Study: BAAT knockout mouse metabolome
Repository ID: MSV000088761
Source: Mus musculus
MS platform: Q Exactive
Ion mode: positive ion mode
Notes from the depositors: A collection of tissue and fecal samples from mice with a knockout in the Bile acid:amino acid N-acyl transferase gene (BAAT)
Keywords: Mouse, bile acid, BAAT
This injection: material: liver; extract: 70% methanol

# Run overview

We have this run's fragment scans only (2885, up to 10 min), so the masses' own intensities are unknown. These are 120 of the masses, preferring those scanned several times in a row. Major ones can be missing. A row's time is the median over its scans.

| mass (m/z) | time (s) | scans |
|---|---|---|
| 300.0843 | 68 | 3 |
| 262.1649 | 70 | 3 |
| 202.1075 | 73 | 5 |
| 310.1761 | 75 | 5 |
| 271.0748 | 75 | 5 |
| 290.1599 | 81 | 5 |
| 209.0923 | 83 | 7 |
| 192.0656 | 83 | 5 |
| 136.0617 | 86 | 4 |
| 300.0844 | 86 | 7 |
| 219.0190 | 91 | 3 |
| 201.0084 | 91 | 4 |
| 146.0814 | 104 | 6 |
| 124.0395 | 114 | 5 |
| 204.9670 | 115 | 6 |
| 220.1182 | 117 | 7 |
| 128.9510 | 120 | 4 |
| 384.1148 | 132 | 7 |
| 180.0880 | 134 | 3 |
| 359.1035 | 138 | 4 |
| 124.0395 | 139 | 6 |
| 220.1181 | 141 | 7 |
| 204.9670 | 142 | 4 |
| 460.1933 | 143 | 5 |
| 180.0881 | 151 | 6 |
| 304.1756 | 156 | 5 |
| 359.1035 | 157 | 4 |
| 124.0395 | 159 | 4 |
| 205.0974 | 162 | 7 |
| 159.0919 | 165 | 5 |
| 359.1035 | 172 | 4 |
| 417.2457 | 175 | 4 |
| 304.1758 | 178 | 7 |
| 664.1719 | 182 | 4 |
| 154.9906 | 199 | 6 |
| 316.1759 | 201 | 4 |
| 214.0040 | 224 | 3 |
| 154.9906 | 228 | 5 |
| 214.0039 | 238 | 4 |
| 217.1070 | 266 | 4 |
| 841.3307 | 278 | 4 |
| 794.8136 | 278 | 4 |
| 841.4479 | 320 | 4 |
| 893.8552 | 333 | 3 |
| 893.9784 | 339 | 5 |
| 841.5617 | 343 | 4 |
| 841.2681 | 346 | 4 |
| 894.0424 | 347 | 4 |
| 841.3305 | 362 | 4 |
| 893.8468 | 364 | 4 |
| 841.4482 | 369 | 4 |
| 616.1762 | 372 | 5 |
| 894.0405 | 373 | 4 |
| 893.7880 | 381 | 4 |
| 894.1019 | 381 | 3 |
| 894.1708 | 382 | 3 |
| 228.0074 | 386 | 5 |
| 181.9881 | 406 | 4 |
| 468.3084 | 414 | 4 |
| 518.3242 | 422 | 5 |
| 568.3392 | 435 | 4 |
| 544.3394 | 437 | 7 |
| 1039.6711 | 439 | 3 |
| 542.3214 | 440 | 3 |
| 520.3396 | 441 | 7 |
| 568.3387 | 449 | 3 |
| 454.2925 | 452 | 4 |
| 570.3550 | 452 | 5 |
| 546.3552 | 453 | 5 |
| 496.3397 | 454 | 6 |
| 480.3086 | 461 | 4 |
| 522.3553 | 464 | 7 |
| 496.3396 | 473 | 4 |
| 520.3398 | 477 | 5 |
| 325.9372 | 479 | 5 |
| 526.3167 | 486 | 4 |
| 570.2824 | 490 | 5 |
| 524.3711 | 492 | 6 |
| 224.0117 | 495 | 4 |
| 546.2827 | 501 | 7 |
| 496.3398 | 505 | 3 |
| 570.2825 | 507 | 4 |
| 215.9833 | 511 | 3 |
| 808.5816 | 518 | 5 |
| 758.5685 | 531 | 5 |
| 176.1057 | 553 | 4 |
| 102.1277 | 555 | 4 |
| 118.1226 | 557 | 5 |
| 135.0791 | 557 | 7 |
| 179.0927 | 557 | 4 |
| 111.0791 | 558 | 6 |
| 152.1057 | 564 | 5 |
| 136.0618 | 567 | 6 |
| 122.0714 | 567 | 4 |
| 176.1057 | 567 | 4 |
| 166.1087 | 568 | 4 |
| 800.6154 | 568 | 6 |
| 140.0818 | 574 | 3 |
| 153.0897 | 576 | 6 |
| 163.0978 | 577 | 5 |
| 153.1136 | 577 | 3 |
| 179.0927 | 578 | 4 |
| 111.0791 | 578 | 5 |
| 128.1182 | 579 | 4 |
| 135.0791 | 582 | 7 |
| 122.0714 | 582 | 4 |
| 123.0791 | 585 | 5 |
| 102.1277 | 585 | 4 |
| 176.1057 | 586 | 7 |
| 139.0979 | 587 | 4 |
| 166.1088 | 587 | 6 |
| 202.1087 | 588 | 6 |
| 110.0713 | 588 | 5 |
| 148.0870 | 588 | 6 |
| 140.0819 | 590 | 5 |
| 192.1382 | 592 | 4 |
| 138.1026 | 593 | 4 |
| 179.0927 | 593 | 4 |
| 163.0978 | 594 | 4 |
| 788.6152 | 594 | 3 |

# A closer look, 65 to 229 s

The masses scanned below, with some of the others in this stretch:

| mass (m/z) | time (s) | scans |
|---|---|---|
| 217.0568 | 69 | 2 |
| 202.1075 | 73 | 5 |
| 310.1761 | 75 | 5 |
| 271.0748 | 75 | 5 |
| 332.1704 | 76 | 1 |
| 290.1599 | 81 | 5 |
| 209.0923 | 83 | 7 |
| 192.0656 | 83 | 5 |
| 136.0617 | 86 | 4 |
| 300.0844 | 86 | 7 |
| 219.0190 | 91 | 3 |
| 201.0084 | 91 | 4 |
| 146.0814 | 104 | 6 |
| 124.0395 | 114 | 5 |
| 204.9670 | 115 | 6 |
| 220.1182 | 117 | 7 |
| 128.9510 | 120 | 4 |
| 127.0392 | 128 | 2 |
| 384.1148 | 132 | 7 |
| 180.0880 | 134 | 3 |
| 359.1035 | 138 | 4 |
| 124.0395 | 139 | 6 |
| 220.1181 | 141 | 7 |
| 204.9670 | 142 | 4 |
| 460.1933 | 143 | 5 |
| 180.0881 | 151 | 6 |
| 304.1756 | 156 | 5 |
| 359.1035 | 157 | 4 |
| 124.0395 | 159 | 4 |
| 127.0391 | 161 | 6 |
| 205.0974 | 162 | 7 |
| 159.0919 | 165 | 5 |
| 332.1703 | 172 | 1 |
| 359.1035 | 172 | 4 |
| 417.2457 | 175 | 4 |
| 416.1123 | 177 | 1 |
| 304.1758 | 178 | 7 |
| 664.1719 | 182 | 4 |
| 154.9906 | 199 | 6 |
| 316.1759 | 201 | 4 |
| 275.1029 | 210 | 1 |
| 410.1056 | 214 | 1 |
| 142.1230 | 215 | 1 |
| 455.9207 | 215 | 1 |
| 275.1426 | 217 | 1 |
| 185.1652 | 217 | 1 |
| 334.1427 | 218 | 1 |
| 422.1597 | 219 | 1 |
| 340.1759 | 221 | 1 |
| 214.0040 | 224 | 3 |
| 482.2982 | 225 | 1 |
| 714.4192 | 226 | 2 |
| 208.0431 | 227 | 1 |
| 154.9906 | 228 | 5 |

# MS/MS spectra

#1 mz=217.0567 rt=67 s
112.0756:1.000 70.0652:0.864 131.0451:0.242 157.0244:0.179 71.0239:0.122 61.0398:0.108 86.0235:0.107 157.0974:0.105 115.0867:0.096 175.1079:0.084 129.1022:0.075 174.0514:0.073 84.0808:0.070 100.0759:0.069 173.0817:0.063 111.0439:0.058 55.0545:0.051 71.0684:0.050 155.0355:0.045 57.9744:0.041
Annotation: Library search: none. No confident formula. By mass alone: 111.0439 C6H7O2+, 86.0235 C3H4NO2+, 71.0239 C2H3N2O+, 70.0652 C4H8N+, 55.0545 C4H7+.

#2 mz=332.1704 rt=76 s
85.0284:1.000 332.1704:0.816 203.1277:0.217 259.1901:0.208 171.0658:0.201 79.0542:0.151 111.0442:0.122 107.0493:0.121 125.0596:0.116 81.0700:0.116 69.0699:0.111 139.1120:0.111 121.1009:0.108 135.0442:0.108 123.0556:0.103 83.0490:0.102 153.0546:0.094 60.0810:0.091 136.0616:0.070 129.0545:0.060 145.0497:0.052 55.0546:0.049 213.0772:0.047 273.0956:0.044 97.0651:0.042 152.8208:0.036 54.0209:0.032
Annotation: The ion is C15H26NO7+. Estimated probability 0.93.
Peak assignments:
- 332.1704 precursor
- 203.1277 C10H19O4+
- 171.0658 C8H11O4+
- 153.0546 C8H9O3+
- 145.0497 C6H9O4+
- 139.1120 C9H15O+
- 135.0442 C8H7O2+
- 129.0545 C6H9O3+
- 125.0596 C7H9O2+
- 121.1009 C9H13+
- 111.0442 C6H7O2+
- 107.0493 C7H7O+
- 97.0651 C6H9O+
- 85.0284 C4H5O2+
- 83.0490 C5H7O+
- 81.0700 C6H9+
- 79.0542 C6H7+
- 69.0699 C5H9+
- 60.0810 C3H10N+
- 55.0546 C4H7+

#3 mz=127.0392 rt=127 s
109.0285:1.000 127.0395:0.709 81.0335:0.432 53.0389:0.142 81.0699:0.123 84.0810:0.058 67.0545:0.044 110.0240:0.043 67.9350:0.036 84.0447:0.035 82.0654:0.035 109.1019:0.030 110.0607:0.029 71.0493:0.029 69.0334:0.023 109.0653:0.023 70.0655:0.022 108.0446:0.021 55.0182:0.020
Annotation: The ion is C6H7O3+. Estimated probability 1.00.
Peak assignments:
- 127.0395 precursor
- 109.0285 C6H5O2+ (H2O lost)
- 81.0335 C5H5O+ (CH2O2 lost)
- 53.0389 C4H5+ (C2H2O3 lost)

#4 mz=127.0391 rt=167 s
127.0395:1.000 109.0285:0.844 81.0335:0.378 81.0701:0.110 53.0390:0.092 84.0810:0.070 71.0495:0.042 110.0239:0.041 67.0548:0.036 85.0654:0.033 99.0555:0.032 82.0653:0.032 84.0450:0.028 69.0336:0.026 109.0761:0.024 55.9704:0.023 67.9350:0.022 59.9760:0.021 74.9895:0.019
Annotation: The ion is C6H7O3+. Estimated probability 1.00. Likely class: Phenols.
Peak assignments:
- 127.0395 precursor
- 109.0285 C6H5O2+ (H2O lost)
- 81.0335 C5H5O+ (CH2O2 lost)
- 71.0495 C4H7O+ (C2O2 lost)
- 53.0390 C4H5+ (C2H2O3 lost)

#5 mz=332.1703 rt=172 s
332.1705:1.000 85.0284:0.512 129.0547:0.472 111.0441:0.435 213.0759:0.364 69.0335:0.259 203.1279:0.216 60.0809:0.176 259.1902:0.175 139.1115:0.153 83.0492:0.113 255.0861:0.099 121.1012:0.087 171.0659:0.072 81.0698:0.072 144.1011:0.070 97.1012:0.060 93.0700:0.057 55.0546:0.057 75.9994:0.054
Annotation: The ion is C15H26NO7+. Estimated probability 0.99. Likely class: Fatty Acyls.
Peak assignments:
- 332.1705 precursor
- 255.0861 C12H15O6+
- 213.0759 C10H13O5+
- 203.1279 C10H19O4+
- 171.0659 C8H11O4+
- 144.1011 C7H14NO2+
- 139.1115 C9H15O+
- 129.0547 C6H9O3+
- 121.1012 C9H13+
- 111.0441 C6H7O2+
- 97.1012 C7H13+
- 93.0700 C7H9+
- 85.0284 C4H5O2+
- 83.0492 C5H7O+
- 81.0698 C6H9+
- 69.0335 C4H5O+
- 60.0809 C3H10N+
- 55.0546 C4H7+

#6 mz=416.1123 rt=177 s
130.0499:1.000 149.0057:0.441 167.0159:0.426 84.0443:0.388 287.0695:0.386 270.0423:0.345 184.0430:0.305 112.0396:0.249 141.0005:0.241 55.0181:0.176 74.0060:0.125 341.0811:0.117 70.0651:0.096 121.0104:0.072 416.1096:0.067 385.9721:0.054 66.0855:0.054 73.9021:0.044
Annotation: Ion C16H22N3O8S+, likely [M+H]+ of C16H21N3O8S; structure open. Estimated probability 0.95. Likely class: Carboxylic acids and derivatives.
Peak assignments:
- 416.1096 precursor
- 341.0811 C14H17N2O6S+ (C2H5NO2 lost)
- 287.0695 C11H15N2O5S+
- 270.0423 C11H12NO5S+
- 184.0430 C8H10NO2S+
- 167.0159 C8H7O2S+
- 149.0057 C8H5OS+
- 141.0005 C6H5O2S+
- 130.0499 C5H8NO3+
- 121.0104 C7H5S+
- 112.0396 C5H6NO2+
- 84.0443 C4H6NO+
- 74.0060 C2H4NS+
- 70.0651 C4H8N+
- 55.0181 C3H3O+
Ranked candidates for C16H21N3O8S [M+H]+:
- Glut-bsq conjugate, NC(CCC(=O)NC(CSc1cc(O)ccc1O)C(=O)NCC(=O)O)C(=O)O (37%)
- NC(CCC(=O)NC(CSc1ccc(O)c(O)c1)C(=O)NCC(=O)O)C(=O)O (in silico) (4%)
- not listed (59%)

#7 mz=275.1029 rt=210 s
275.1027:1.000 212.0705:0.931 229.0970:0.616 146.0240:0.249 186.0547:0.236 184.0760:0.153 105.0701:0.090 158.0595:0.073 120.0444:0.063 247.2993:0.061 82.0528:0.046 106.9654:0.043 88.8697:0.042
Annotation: Best formula C14H14N2O4 as [M+H]+; not identified further.
Peak assignments:
- 275.1027 precursor
- 229.0970 C13H13N2O2+ (CH2O2 lost)
- 212.0705 C13H10NO2+ (CH5NO2 lost)
- 186.0547 C11H8NO2+ (C3H7NO2 lost)
- 184.0760 C12H10NO+ (C2H5NO3 lost)
- 158.0595 C10H8NO+
- 120.0444 C7H6NO+
- 105.0701 C8H9+

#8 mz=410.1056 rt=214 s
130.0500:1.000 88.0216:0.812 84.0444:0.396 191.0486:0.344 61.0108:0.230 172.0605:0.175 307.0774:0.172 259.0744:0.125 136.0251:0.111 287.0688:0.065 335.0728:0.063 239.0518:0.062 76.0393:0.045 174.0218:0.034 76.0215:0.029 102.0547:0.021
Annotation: Ion C14H24N3O7S2+, likely [M+H]+ of C14H23N3O7S2; structure open. Estimated probability 0.99.
Peak assignments:
- 335.0728 C12H19N2O5S2+ (C2H5NO2 lost)
- 307.0774 C11H19N2O4S2+
- 287.0688 C11H15N2O5S+
- 259.0744 C10H15N2O4S+
- 239.0518 C7H15N2O3S2+
- 172.0605 C7H10NO4+
- 136.0251 C4H10NS2+
- 130.0500 C5H8NO3+
- 88.0216 C3H6NS+
- 84.0444 C4H6NO+
- 76.0393 C2H6NO2+
- 61.0108 C2H5S+
Ranked candidates for C14H23N3O7S2 [M+H]+:
- CSCSCC(NC(=O)CCC(NC(C)=O)C(=O)O)C(=O)NCC(=O)O (in silico) (21%)
- CSCSCC(NC(=O)C(CCC(=O)O)NC(C)=O)C(=O)NCC(=O)O (8%)
- not listed (71%)

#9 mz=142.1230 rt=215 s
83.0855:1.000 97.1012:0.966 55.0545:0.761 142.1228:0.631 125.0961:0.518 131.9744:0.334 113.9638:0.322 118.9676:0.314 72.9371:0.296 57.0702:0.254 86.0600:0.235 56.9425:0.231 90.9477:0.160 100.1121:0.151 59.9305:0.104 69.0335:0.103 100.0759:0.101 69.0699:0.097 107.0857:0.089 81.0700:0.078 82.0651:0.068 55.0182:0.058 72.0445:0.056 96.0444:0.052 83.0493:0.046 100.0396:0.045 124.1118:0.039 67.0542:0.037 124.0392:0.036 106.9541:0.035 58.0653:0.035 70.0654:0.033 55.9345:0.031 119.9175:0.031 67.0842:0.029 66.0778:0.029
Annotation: The ion is C8H16NO+. Estimated probability 0.99.
Peak assignments:
- 142.1228 precursor
- 125.0961 C8H13O+ (NH3 lost)
- 107.0857 C8H11+ (H2O + NH3 lost)
- 100.1121 C6H14N+ (C2H2O lost)
- 100.0759 C5H10NO+ (C3H6 lost)
- 97.1012 C7H13+ (CH3NO lost)
- 86.0600 C4H8NO+ (C4H8 lost)
- 83.0855 C6H11+ (C2H5NO lost)
- 83.0493 C5H7O+ (C3H9N lost)
- 82.0651 C5H8N+ (C3H8O lost)
- 81.0700 C6H9+ (C2H7NO lost)
- 72.0445 C3H6NO+ (C5H10 lost)
- 69.0699 C5H9+ (C3H7NO lost)
- 69.0335 C4H5O+ (C4H11N lost)
- 57.0702 C4H9+ (C4H7NO lost)
- 55.0545 C4H7+ (C4H9NO lost)
- 55.0182 C3H3O+ (C5H13N lost)

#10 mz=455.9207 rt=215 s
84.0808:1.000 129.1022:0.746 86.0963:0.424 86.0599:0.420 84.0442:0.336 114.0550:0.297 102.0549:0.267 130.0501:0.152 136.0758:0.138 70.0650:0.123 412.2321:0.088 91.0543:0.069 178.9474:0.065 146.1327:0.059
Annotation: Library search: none. No confident formula. By mass alone: 130.0501 C5H8NO3+, 114.0550 C5H8NO2+, 102.0549 C4H8NO2+, 91.0543 C7H7+, 86.0963 C5H12N+, 86.0599 C4H8NO+, 84.0808 C5H10N+, 84.0442 C4H6NO+, 70.0650 C4H8N+.

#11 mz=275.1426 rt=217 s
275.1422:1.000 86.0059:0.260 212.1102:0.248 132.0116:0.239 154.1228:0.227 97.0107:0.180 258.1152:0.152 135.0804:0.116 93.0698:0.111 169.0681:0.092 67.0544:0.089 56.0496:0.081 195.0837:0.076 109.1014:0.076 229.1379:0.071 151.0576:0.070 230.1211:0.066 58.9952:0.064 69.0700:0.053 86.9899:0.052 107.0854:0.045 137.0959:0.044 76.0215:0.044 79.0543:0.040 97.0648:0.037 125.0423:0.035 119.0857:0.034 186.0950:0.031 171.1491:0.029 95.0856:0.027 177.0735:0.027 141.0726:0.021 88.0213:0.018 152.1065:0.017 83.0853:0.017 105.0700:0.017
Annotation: Ion C12H23N2O3S+, likely [M+H]+ of C12H22N2O3S; structure open. Estimated probability 0.80.
Peak assignments:
- 275.1422 precursor
- 258.1152 C12H20NO3S+ (NH3 lost)
- 230.1211 C11H20NO2S+ (CH3NO lost)
- 212.1102 C11H18NOS+ (CH5NO2 lost)
- 195.0837 C11H15OS+
- 186.0950 C9H16NOS+ (C3H7NO2 lost)
- 177.0735 C11H13S+
- 171.1491 C9H19N2O+
- 169.0681 C9H13OS+
- 154.1228 C9H16NO+
- 152.1065 C9H14NO+
- 151.0576 C9H11S+
- 141.0726 C8H13S+
- 137.0959 C9H13O+
- 135.0804 C9H11O+
- 132.0116 C4H6NO2S+
- 125.0423 C7H9S+
- 119.0857 C9H11+
- 109.1014 C8H13+
- 107.0854 C8H11+
- 105.0700 C8H9+
- 97.0648 C6H9O+
- 97.0107 C5H5S+
- 95.0856 C7H11+
- 93.0698 C7H9+
- 88.0213 C3H6NS+
- 86.9899 C3H3OS+
- 86.0059 C3H4NS+
- 83.0853 C6H11+
- 79.0543 C6H7+
- 76.0215 C2H6NS+
- 69.0700 C5H9+
- 67.0544 C5H7+
- 58.9952 C2H3S+
- 56.0496 C3H6N+
Ranked candidates for C12H22N2O3S [M+H]+:
- NC(=O)CCCCCCCC1NC(C(=O)O)CS1 (in silico) (13%)
- not listed (87%)

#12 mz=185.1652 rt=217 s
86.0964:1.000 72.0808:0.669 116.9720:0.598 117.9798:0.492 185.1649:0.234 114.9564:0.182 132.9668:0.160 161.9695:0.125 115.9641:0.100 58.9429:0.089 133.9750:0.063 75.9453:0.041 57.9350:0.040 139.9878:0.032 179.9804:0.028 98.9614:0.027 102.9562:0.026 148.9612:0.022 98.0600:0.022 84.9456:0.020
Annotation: The ion is C10H21N2O+. Estimated probability 0.92.
Peak assignments:
- 185.1649 precursor
- 86.0964 C5H12N+ (C5H9NO lost)
- 72.0808 C4H10N+

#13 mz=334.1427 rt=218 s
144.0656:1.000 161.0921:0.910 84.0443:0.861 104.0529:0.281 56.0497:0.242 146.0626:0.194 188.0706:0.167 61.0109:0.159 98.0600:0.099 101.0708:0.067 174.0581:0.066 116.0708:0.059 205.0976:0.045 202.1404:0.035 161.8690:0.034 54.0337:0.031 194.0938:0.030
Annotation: Ion C13H24N3O5S+, likely [M+H]+ of C13H23N3O5S; structure open. Estimated probability 1.00. Likely class: Carboxylic acids and derivatives.
Peak assignments:
- 205.0976 C11H13N2O2+
- 188.0706 C11H10NO2+
- 174.0581 C7H12NO2S+
- 161.0921 C6H13N2O3+
- 146.0626 C6H12NOS+
- 144.0656 C6H10NO3+
- 116.0708 C5H10NO2+
- 104.0529 C4H10NS+
- 101.0708 C4H9N2O+
- 98.0600 C5H8NO+
- 84.0443 C4H6NO+
- 61.0109 C2H5S+
- 56.0497 C3H6N+
Ranked candidates for C13H23N3O5S [M+H]+:
- COC(=O)C(CCC(N)=O)NC(=O)C(CCSC)NC(C)=O (in silico) (22%)
- not listed (78%)

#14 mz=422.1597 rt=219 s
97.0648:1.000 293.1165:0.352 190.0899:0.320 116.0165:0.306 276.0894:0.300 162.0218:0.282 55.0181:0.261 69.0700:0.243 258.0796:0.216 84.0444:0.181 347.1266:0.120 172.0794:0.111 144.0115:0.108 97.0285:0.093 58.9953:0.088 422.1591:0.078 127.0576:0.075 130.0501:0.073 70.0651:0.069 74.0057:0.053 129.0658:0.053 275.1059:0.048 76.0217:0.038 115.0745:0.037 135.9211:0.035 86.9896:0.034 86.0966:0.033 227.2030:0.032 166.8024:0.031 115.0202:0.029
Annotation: Ion C16H28N3O8S+, likely [M+H]+ of C16H27N3O8S; structure open. Estimated probability 0.93. Likely class: Carboxylic acids and derivatives.
Peak assignments:
- 422.1591 precursor
- 347.1266 C14H23N2O6S+ (C2H5NO2 lost)
- 293.1165 C11H21N2O5S+
- 276.0894 C11H18NO5S+
- 275.1059 C11H19N2O4S+
- 258.0796 C11H16NO4S+
- 190.0899 C8H16NO2S+
- 172.0794 C8H14NOS+
- 162.0218 C5H8NO3S+
- 144.0115 C5H6NO2S+
- 130.0501 C5H8NO3+
- 129.0658 C5H9N2O2+
- 127.0576 C7H11S+
- 116.0165 C4H6NOS+
- 97.0648 C6H9O+
- 97.0285 C5H5O2+
- 84.0444 C4H6NO+
- 74.0057 C2H4NS+
- 70.0651 C4H8N+
- 69.0700 C5H9+
- 58.9953 C2H3S+
- 55.0181 C3H3O+
Ranked candidates for C16H27N3O8S [M+H]+:
- CCCC(CC(=O)O)SCC(NC(=O)CCC(N)C(=O)O)C(=O)NCC(=O)O (in silico) (11%)
- CCC(O)C(CC=O)SCC(NC(=O)CCC(N)C(=O)O)C(=O)NCC(=O)O (in silico) (3%)
- not listed (86%)

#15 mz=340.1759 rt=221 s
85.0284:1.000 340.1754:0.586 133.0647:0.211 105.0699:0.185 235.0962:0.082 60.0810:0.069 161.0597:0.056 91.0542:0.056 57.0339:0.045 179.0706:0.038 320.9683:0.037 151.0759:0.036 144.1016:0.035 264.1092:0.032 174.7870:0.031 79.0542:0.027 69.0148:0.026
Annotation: The ion is C17H26NO6+. Estimated probability 1.00.
Peak assignments:
- 340.1754 precursor
- 235.0962 C13H15O4+
- 161.0597 C10H9O2+
- 133.0647 C9H9O+
- 105.0699 C8H9+
- 91.0542 C7H7+
- 85.0284 C4H5O2+
- 60.0810 C3H10N+
- 57.0339 C3H5O+

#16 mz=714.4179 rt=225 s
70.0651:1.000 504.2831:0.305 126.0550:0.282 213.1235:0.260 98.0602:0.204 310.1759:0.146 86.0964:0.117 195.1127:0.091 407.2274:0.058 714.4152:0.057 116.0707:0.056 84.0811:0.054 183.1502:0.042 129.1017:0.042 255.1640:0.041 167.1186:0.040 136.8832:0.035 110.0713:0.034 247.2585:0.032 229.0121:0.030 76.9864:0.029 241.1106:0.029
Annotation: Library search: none. No confident formula. By mass alone: 126.0550 C6H8NO2+, 116.0707 C5H10NO2+, 98.0602 C5H8NO+, 86.0964 C5H12N+, 84.0811 C5H10N+, 70.0651 C4H8N+.

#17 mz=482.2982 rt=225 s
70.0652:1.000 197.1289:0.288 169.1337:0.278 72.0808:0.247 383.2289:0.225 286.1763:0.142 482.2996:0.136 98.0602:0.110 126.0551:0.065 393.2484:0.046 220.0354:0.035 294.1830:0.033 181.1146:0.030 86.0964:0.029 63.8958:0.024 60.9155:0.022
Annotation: Ion C23H40N5O6+, likely [M+H]+ of C23H39N5O6; structure open. Estimated probability 0.98. Likely class: Polypeptides.
Peak assignments:
- 482.2996 precursor
- 393.2484 C20H33N4O4+ (C3H7NO2 lost)
- 383.2289 C18H31N4O5+ (C5H9NO lost)
- 286.1763 C13H24N3O4+
- 197.1289 C10H17N2O2+
- 169.1337 C9H17N2O+
- 126.0551 C6H8NO2+
- 98.0602 C5H8NO+
- 72.0808 C4H10N+
- 70.0652 C4H8N+
Ranked candidates for C23H39N5O6 [M+H]+:
- CC(NC(=O)C(NC(=O)C1CCCN1C(=O)C1CCCN1C(=O)C(N)C(C)C)C(C)C)C(=O)O (in silico) (23%)
- not listed (77%)

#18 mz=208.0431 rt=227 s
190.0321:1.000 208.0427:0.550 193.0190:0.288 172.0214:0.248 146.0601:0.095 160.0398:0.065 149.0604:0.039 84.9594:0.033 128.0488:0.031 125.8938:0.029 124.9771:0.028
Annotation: Best ion formula, uncertain: C10H10NO2S+. Estimated probability 0.62.
Peak assignments:
- 208.0427 precursor
- 193.0190 C9H7NO2S+•
- 190.0321 C10H8NOS+ (H2O lost)
- 172.0214 C10H6NS+ (2 H2O lost)
- 160.0398 C9H6NO2+ (CH4S lost)
- 146.0601 C9H8NO+ (CH2OS lost)

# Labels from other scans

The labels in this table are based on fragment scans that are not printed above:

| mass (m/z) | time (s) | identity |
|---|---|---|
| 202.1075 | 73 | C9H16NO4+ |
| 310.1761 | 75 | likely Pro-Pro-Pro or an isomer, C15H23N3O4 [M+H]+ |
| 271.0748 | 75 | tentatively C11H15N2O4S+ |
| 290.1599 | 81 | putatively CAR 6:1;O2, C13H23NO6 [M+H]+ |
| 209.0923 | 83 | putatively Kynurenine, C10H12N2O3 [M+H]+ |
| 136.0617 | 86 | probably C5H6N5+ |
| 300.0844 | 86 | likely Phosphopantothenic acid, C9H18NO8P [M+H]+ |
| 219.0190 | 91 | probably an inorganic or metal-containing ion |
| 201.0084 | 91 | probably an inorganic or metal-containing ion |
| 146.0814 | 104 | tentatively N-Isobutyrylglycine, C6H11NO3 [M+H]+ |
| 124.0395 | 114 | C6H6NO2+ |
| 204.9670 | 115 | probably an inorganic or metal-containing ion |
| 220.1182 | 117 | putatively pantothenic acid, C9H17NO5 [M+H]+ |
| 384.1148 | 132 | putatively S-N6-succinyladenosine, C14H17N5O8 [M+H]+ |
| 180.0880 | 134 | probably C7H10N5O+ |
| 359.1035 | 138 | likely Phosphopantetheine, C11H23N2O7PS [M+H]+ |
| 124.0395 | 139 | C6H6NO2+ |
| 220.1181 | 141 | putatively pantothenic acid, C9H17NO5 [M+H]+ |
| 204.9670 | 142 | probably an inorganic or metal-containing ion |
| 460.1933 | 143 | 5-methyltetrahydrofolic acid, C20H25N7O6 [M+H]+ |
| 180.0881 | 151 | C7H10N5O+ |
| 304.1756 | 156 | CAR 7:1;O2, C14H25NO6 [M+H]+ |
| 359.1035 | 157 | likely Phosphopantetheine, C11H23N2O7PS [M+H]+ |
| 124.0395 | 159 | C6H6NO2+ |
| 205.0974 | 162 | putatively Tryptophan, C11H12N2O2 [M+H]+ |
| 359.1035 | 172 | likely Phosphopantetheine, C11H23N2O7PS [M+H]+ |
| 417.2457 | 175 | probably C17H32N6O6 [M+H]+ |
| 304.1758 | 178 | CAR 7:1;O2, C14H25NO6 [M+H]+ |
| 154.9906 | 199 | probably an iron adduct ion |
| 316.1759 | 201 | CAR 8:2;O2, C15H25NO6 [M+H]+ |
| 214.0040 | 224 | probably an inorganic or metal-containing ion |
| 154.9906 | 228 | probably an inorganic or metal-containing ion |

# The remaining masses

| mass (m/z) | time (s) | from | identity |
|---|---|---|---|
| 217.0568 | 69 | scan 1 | unknown |
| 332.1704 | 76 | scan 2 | C15H26NO7+ |
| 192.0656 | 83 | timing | probably [M+H-NH3]+ of the molecule that gives 209.0923 (putatively Kynurenine) |
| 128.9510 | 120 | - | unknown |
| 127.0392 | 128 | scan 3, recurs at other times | C6H7O3+ (perhaps background, or a peak's tail) |
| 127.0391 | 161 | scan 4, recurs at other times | C6H7O3+ (perhaps background, or a peak's tail) |
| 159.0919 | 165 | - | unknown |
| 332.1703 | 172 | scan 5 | C15H26NO7+ |
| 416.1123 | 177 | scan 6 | probably C16H21N3O8S [M+H]+ |
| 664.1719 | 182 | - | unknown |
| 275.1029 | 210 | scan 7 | probably C14H14N2O4 [M+H]+ |
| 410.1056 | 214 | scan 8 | probably C14H23N3O7S2 [M+H]+ |
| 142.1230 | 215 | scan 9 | C8H16NO+ |
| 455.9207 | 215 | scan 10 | unknown |
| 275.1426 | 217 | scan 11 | probably C12H22N2O3S [M+H]+ |
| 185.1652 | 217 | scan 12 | C10H21N2O+ |
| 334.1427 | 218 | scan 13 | probably C13H23N3O5S [M+H]+ |
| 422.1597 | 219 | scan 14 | probably C16H27N3O8S [M+H]+ |
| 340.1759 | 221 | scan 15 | C17H26NO6+ |
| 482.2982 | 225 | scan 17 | probably C23H39N5O6 [M+H]+ |
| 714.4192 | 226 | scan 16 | unknown |
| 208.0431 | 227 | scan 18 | tentatively C10H10NO2S+ |

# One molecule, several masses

- At 83 s, 2 masses probably come from one molecule, putatively Kynurenine (C10H12N2O3): 209.0923 [M+H]+ and 192.0656 [M+H-NH3]+.